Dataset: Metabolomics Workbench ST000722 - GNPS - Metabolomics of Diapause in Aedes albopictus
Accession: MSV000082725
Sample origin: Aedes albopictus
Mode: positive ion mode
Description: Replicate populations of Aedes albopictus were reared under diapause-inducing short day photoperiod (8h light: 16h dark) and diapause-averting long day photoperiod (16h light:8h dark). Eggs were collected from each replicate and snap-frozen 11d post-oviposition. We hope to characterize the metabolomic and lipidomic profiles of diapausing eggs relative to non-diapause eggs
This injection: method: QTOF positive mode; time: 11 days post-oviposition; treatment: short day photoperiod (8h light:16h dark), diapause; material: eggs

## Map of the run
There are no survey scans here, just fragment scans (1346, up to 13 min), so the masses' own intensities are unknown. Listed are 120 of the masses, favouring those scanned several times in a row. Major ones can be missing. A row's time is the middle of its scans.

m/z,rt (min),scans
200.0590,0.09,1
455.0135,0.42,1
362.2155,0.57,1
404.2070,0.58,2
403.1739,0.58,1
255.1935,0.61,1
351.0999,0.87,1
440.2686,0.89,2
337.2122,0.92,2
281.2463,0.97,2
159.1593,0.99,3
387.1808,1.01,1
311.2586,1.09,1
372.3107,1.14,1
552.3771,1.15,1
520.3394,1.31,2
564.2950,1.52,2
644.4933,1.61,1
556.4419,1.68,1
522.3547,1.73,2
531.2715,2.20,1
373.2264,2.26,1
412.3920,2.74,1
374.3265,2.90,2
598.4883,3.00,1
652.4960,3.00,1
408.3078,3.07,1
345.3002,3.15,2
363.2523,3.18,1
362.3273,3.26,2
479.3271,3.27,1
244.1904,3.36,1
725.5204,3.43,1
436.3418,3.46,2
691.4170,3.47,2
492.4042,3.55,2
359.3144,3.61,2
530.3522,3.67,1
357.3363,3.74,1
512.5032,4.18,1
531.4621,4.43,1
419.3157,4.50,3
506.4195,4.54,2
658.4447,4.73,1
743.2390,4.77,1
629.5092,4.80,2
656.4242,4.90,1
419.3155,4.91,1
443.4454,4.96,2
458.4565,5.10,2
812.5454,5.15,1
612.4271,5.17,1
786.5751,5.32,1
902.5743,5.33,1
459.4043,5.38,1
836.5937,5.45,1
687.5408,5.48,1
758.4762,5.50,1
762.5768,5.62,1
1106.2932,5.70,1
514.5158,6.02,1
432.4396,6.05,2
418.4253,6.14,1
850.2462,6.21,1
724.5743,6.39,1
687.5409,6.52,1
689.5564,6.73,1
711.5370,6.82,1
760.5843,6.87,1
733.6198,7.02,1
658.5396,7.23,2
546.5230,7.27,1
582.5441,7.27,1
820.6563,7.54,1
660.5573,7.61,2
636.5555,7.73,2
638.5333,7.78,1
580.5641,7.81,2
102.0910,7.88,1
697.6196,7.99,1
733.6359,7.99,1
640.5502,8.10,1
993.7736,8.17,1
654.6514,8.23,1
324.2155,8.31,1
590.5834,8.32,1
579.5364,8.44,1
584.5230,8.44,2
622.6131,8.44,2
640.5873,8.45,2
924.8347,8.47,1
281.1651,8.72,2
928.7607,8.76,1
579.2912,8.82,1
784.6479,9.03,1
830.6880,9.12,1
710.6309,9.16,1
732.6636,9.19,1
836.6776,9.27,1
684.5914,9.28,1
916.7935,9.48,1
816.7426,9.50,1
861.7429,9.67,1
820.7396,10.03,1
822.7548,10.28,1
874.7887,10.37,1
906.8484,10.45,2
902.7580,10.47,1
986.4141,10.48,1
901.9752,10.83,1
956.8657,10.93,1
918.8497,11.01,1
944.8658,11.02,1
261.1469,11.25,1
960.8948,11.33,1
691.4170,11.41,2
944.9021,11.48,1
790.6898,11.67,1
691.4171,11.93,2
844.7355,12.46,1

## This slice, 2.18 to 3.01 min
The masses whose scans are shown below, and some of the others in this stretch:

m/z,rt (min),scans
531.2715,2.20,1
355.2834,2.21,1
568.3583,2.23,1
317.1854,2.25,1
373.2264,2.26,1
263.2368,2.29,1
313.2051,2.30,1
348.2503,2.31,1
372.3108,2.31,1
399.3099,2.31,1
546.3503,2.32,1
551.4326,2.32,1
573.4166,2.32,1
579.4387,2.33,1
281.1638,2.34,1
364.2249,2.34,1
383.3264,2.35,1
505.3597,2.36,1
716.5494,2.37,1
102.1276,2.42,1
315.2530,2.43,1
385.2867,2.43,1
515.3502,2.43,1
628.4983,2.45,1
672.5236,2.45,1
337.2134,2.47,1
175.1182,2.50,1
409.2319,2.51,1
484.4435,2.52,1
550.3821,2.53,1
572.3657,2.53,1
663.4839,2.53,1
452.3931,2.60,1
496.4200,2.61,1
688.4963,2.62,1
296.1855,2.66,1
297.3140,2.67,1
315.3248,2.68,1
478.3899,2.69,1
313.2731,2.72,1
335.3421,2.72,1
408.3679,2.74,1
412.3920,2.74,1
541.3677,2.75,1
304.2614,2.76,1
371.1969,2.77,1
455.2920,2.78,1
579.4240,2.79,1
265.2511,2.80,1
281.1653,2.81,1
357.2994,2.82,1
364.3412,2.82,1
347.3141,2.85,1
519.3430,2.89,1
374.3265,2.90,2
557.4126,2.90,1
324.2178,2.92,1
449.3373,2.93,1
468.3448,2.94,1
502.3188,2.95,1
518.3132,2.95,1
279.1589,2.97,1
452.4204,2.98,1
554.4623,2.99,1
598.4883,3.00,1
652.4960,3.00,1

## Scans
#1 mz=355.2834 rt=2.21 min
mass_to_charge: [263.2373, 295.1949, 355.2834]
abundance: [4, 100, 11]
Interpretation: Ion formula probably C21H39O4+. This ion alone may not settle the call. Much of the strong signal is not assigned to this ion.

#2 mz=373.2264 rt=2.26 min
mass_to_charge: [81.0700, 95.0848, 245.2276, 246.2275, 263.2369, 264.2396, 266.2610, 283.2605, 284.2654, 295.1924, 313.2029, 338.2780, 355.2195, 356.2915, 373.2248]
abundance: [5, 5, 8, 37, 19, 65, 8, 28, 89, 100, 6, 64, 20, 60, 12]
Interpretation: By mass alone: 95.0848 C7H11+, 81.0700 C6H9+. No formula scored well. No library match.

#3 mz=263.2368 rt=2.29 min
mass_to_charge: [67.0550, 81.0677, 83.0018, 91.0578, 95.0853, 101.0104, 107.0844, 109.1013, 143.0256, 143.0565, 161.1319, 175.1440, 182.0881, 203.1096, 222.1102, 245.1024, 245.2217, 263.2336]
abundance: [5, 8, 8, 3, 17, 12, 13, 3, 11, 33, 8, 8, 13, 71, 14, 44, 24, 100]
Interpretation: Ion formula probably C18H31O+.

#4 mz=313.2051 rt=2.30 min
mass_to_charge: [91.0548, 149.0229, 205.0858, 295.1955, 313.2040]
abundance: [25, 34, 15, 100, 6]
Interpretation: Mass differences fit H2O to 295.1955. By mass alone: 91.0548 C7H7+. Often a marker: 91.0548 (benzyl or tropylium); isomers are possible. No formula scored well. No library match.

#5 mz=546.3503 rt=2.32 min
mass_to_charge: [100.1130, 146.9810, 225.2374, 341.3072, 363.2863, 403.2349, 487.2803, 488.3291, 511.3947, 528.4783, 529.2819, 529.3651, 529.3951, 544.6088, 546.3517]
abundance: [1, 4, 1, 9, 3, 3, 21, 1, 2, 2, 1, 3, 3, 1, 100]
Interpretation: A weak lead: LPC 18:0 or its isomer PC O-18:0, C26H54NO7P, [M+Na]+. A better scan would help confirm this.
Peak formulas, by exact mass:
546.3517: C26H54NNaO7P+ (precursor)
487.2803: C23H45NaO7P+ (C3H9N lost)
341.3072: C24H39N+•
146.9810: C2H5NaO4P+
100.1130: C6H14N+

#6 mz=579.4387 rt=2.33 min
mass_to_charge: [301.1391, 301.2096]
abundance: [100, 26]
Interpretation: Ion formula probably C36H60NaO4+.
Peak formulas, by exact mass:
301.1391: C16H22NaO4+

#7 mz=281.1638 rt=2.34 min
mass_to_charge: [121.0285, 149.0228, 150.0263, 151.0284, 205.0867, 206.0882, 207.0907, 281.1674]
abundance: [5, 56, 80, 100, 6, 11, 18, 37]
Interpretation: Ion formula probably C16H23O4+. The selected precursor is its M+2 isotope peak.

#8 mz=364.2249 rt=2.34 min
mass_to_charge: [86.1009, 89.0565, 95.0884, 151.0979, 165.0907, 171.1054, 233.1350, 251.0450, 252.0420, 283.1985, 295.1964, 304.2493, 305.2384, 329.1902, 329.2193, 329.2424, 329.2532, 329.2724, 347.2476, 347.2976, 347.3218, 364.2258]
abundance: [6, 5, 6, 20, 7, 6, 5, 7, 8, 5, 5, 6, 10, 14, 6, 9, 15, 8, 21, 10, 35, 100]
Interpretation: No formula scored well. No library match.

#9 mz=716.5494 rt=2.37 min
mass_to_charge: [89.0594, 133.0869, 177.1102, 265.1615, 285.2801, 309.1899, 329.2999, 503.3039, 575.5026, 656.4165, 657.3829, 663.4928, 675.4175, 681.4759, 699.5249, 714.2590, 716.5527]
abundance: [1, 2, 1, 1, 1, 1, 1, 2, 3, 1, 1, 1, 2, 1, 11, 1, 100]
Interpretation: C36H78NO12+; most likely C36H74O12 as [M+NH4]+. No structure assigned. Class: Organooxygen compounds. A better scan would help confirm this.
Structure candidates for C36H74O12 [M+NH4]+, most likely first:
CCCCCCCCCCCCCCOCCOCCOCCOCCOCCOCCOCCOCCOCCOCCOCCO, p=0.30
something else, p=0.70
Peak formulas, by exact mass:
716.5527: C36H78NO12+ (precursor)
699.5249: C36H75O12+ (NH3 lost)
503.3039: C22H47O12+
309.1899: C14H29O7+
285.2801: C18H37O2+
89.0594: C4H9O2+

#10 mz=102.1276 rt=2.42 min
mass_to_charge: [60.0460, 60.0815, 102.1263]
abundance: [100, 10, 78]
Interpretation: C6H16N+; most likely C6H15N as [M+H]+. No structure assigned.

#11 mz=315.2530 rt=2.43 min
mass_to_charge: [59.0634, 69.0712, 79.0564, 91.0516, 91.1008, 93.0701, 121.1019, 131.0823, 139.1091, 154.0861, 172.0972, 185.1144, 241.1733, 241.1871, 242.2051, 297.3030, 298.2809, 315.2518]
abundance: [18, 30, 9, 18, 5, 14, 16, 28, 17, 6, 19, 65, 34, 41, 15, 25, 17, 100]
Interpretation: Ion formula C18H35O4+; adduct and structure open.

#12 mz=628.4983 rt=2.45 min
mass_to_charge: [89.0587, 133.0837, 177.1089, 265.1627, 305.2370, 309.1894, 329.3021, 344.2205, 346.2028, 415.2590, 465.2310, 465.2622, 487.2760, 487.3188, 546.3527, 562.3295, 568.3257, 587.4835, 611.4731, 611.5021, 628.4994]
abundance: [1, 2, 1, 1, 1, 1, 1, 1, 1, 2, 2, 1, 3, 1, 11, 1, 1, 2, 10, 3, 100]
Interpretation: Ion formula probably C32H70NO10+. This spectrum alone may not be enough to confirm it.

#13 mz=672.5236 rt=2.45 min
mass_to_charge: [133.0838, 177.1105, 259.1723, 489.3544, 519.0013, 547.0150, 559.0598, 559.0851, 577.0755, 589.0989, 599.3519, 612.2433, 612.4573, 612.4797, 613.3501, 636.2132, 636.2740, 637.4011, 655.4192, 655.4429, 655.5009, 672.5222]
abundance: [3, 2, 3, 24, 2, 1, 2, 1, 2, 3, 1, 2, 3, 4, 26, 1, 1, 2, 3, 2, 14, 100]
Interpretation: Ion formula probably C34H74NO11+. A better scan would help confirm this.

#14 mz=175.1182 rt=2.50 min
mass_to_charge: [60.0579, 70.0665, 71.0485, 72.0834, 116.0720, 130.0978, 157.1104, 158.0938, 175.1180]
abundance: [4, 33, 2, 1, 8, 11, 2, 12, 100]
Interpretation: Ion formula C6H15N4O2+; adduct and structure open. A better scan would help confirm this.

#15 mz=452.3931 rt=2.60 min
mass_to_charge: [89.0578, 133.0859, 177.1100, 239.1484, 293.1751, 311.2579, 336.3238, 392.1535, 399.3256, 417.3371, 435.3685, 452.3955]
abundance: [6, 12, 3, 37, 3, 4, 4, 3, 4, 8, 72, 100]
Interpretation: [M+NH4]+ of C24H50O6; a weak lead is CCCCCCCCCCCCCCOCCOCCOCCOCCOCCO or something close to it. A better scan would help confirm this.
Peak formulas, by exact mass:
452.3955: C24H54NO6+ (precursor)
435.3685: C24H51O6+ (NH3 lost)
336.3238: C22H42NO+
239.1484: C10H23O6+

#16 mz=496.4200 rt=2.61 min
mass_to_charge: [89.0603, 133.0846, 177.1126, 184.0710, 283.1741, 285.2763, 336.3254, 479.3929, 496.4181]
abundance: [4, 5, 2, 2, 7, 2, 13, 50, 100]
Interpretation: [M+NH4]+ of C26H54O7; a weak lead is 3,6,9,12,15,18-Hexaoxadotriacontan-1-ol, CCCCCCCCCCCCCCOCCOCCOCCOCCOCCOCCO or something close to it. A better scan would help confirm this.
Peak formulas, by exact mass:
496.4181: C26H58NO7+ (precursor)
479.3929: C26H55O7+ (NH3 lost)
283.1741: C12H27O7+

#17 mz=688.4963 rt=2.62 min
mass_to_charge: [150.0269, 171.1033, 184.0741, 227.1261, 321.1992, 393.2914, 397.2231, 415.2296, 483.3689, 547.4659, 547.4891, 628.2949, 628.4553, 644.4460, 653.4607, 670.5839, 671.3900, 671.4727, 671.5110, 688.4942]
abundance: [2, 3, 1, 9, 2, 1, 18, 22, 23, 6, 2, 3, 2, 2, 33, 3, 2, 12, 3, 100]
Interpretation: Ion formula probably C37H70NO10+.
Peak formulas, by exact mass:
688.4942: C37H70NO10+ (precursor)
671.4727: C37H67O10+ (NH3 lost)
653.4607: C37H65O9+ (H2O + NH3 lost)
547.4891: C32H67O6+
483.3689: C28H51O6+
415.2296: C21H35O8+
227.1261: C12H19O4+
171.1033: C12H13N+•

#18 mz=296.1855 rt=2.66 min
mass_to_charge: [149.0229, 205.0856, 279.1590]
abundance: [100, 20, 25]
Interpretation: Likely Dibutyl phthalate, CCCCOC(=O)c1ccccc1C(=O)OCCCC or a close isomer (C16H22O4, [M+NH4]+).
Structure candidates for C16H22O4 [M+NH4]+, most likely first:
Dibutyl phthalate, CCCCOC(=O)c1ccccc1C(=O)OCCCC, p=0.45
Diisobutyl phthalate, CC(C)COC(=O)c1ccccc1C(=O)OCC(C)C, p=0.03
something else, p=0.52
Peak formulas, by exact mass:
279.1590: C16H23O4+ (NH3 lost)
149.0229: C8H5O3+

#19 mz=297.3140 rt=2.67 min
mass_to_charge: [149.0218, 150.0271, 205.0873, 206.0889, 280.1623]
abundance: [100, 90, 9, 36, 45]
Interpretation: Ion formula probably C20H41O+. This ion alone may not settle the call. Much of the strong signal is not assigned to this ion.

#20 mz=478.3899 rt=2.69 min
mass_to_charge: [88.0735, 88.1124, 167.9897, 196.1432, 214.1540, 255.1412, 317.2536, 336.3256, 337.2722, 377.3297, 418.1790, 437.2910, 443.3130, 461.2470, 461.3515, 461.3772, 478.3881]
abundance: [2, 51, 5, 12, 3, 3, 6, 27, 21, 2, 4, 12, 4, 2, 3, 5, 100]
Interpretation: Ion formula probably C29H52NO4+. Class: Steroids and steroid derivatives.
Peak formulas, by exact mass:
478.3881: C29H52NO4+ (precursor)
337.2722: C21H37O3+
336.3256: C22H42NO+
88.1124: C5H14N+

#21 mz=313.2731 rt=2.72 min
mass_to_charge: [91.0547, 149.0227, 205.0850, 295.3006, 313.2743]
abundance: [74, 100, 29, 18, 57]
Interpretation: Ion formula probably C19H37O3+. This ion alone may not settle the call.

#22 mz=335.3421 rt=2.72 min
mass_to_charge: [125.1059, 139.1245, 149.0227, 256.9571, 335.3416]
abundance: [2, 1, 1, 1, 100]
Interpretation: Ion formula probably C22H43N2+.

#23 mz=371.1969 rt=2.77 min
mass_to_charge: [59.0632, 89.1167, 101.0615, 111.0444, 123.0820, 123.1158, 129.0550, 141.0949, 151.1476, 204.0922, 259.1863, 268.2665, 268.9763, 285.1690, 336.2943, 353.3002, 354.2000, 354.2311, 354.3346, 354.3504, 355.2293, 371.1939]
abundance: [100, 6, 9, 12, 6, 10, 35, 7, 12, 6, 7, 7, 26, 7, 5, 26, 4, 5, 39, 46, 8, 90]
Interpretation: By mass alone: 151.1476 C11H19+, 129.0550 C6H9O3+, 111.0444 C6H7O2+. No formula scored well. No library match.

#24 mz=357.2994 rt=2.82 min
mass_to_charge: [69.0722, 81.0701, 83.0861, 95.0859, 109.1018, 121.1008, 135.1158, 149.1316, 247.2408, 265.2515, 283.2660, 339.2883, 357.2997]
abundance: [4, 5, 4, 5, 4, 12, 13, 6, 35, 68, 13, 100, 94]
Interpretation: MG 18:1, C21H40O4, [M+H]+ (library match). Compound class: monoacylglycerol.
Peak formulas, by exact mass:
357.2997: C21H41O4+ (precursor)
339.2883: C21H39O3+ (H2O lost)
265.2515: C18H33O+ (C3H8O3 lost)
247.2408: C18H31+
149.1316: C11H17+
135.1158: C10H15+
121.1008: C9H13+
109.1018: C8H13+
95.0859: C7H11+
83.0861: C6H11+
81.0701: C6H9+

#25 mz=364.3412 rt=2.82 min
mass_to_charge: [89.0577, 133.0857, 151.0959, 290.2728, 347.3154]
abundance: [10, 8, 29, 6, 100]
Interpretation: [M+NH4]+ of C20H42O4; a weak lead is 2-[2-(2-tetradecoxyethoxy)ethoxy]ethanol, CCCCCCCCCCCCCCOCCOCCOCCO or something close to it. Class: Organooxygen compounds.
Peak formulas, by exact mass:
347.3154: C20H43O4+ (NH3 lost)
151.0959: C6H15O4+

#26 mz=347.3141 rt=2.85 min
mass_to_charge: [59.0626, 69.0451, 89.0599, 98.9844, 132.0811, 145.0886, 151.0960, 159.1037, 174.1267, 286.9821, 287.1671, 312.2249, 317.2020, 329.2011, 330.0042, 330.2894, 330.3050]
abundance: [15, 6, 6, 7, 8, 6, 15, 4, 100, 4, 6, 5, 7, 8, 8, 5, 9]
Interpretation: Elutes with scan 25, and the two masses fit one molecule, C20H42O4, as [M+NH4]+ there and [M+H]+ here. From this scan alone: By mass alone: 132.0811 C9H10N+, 89.0599 C4H9O2+, 69.0451 C3H5N2+. No formula scored well. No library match.

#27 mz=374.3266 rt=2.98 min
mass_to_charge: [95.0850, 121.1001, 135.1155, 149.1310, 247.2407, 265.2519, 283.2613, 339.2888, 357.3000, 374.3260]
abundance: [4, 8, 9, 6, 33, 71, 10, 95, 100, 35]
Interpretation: Appears at about the same time as scan 24, and together they fit one molecule, C21H40O4, as [M+H]+ there and [M+NH4]+ here. Lipid MG 18:1 (C21H40O4, [M+NH4]+); chains and positions are not fixed.
Peak formulas, by exact mass:
374.3260: C21H44NO4+ (precursor)
357.3000: C21H41O4+ (NH3 lost)
339.2888: C21H39O3+ (H2O + NH3 lost)
283.2613: C18H35O2+ (C3H9NO2 lost)
265.2519: C18H33O+
247.2407: C18H31+
149.1310: C11H17+
135.1155: C10H15+
121.1001: C9H13+
95.0850: C7H11+

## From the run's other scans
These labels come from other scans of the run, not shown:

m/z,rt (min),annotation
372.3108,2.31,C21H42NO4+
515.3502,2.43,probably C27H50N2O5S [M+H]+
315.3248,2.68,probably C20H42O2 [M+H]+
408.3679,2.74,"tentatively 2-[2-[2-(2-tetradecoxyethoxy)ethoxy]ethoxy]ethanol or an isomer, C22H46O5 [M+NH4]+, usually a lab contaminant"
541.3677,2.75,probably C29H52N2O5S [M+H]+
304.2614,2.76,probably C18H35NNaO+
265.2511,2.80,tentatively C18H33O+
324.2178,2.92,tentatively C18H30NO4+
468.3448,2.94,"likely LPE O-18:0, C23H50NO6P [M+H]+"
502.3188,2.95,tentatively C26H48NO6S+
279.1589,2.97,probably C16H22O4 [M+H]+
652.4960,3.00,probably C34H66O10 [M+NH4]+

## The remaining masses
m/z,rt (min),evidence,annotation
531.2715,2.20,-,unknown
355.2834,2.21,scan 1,tentatively C21H39O4+ (the spectrum may be mixed)
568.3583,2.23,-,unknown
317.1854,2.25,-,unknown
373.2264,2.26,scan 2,unknown
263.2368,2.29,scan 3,tentatively C18H31O+
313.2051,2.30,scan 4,unknown
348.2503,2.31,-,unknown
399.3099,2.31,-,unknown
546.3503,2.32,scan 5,"tentatively LPC 18:0 or its isomer PC O-18:0, C26H54NO7P [M+Na]+"
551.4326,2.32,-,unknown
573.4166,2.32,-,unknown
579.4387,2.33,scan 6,tentatively C36H60NaO4+
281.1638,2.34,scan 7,perhaps an isotope peak of C16H23O4+
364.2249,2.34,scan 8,unknown
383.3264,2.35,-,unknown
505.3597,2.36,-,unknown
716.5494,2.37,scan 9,probably C36H74O12 [M+NH4]+
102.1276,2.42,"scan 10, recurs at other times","probably C6H15N [M+H]+ (perhaps background, or a peak's tail)"
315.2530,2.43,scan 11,probably C18H35O4+
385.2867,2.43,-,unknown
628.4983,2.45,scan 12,tentatively C32H70NO10+
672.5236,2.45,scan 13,tentatively C34H74NO11+
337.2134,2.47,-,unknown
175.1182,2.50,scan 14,probably C6H15N4O2+
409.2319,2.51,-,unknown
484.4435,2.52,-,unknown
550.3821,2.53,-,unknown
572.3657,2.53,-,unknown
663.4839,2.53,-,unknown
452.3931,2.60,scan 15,"tentatively CCCCCCCCCCCCCCOCCOCCOCCOCCOCCO or an isomer, C24H50O6 [M+NH4]+, usually a lab contaminant"
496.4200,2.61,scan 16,"tentatively 3,6,9,12,15,18-Hexaoxadotriacontan-1-ol or an isomer, C26H54O7 [M+NH4]+, usually a lab contaminant"
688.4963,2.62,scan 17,tentatively C37H70NO10+
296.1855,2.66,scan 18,"likely Dibutyl phthalate or an isomer, C16H22O4 [M+NH4]+, usually a lab contaminant"
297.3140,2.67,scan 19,tentatively C20H41O+ (the spectrum may be mixed)
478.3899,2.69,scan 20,tentatively C29H52NO4+
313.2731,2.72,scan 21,tentatively C19H37O3+
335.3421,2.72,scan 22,tentatively C22H43N2+
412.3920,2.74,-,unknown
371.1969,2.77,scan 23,unknown
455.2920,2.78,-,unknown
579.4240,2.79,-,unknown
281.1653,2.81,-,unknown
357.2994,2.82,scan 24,"putatively MG 18:1, C21H40O4 [M+H]+"
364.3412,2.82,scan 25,"tentatively 2-[2-(2-tetradecoxyethoxy)ethoxy]ethanol or an isomer, C20H42O4 [M+NH4]+, usually a lab contaminant"
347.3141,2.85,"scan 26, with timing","probably [M+H]+ of the molecule that gives 364.3412 (tentatively 2-[2-(2-tetradecoxyethoxy)ethoxy]ethanol or an isomer), usually a lab contaminant"
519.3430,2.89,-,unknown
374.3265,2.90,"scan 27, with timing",probably [M+NH4]+ of the molecule that gives 357.2994 (putatively MG 18:1)
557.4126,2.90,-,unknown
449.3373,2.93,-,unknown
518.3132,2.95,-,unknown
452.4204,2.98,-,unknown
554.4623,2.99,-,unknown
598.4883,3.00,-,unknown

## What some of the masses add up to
- At 2.82 min, 2 masses probably come from one molecule, putatively MG 18:1 (C21H40O4): 357.2994 [M+H]+ and 374.3265 [M+NH4]+.
- At 2.82 min, 2 masses probably come from one molecule, tentatively 2-[2-(2-tetradecoxyethoxy)ethoxy]ethanol or an isomer (C20H42O4), usually a lab contaminant: 364.3412 [M+NH4]+ and 347.3141 [M+H]+.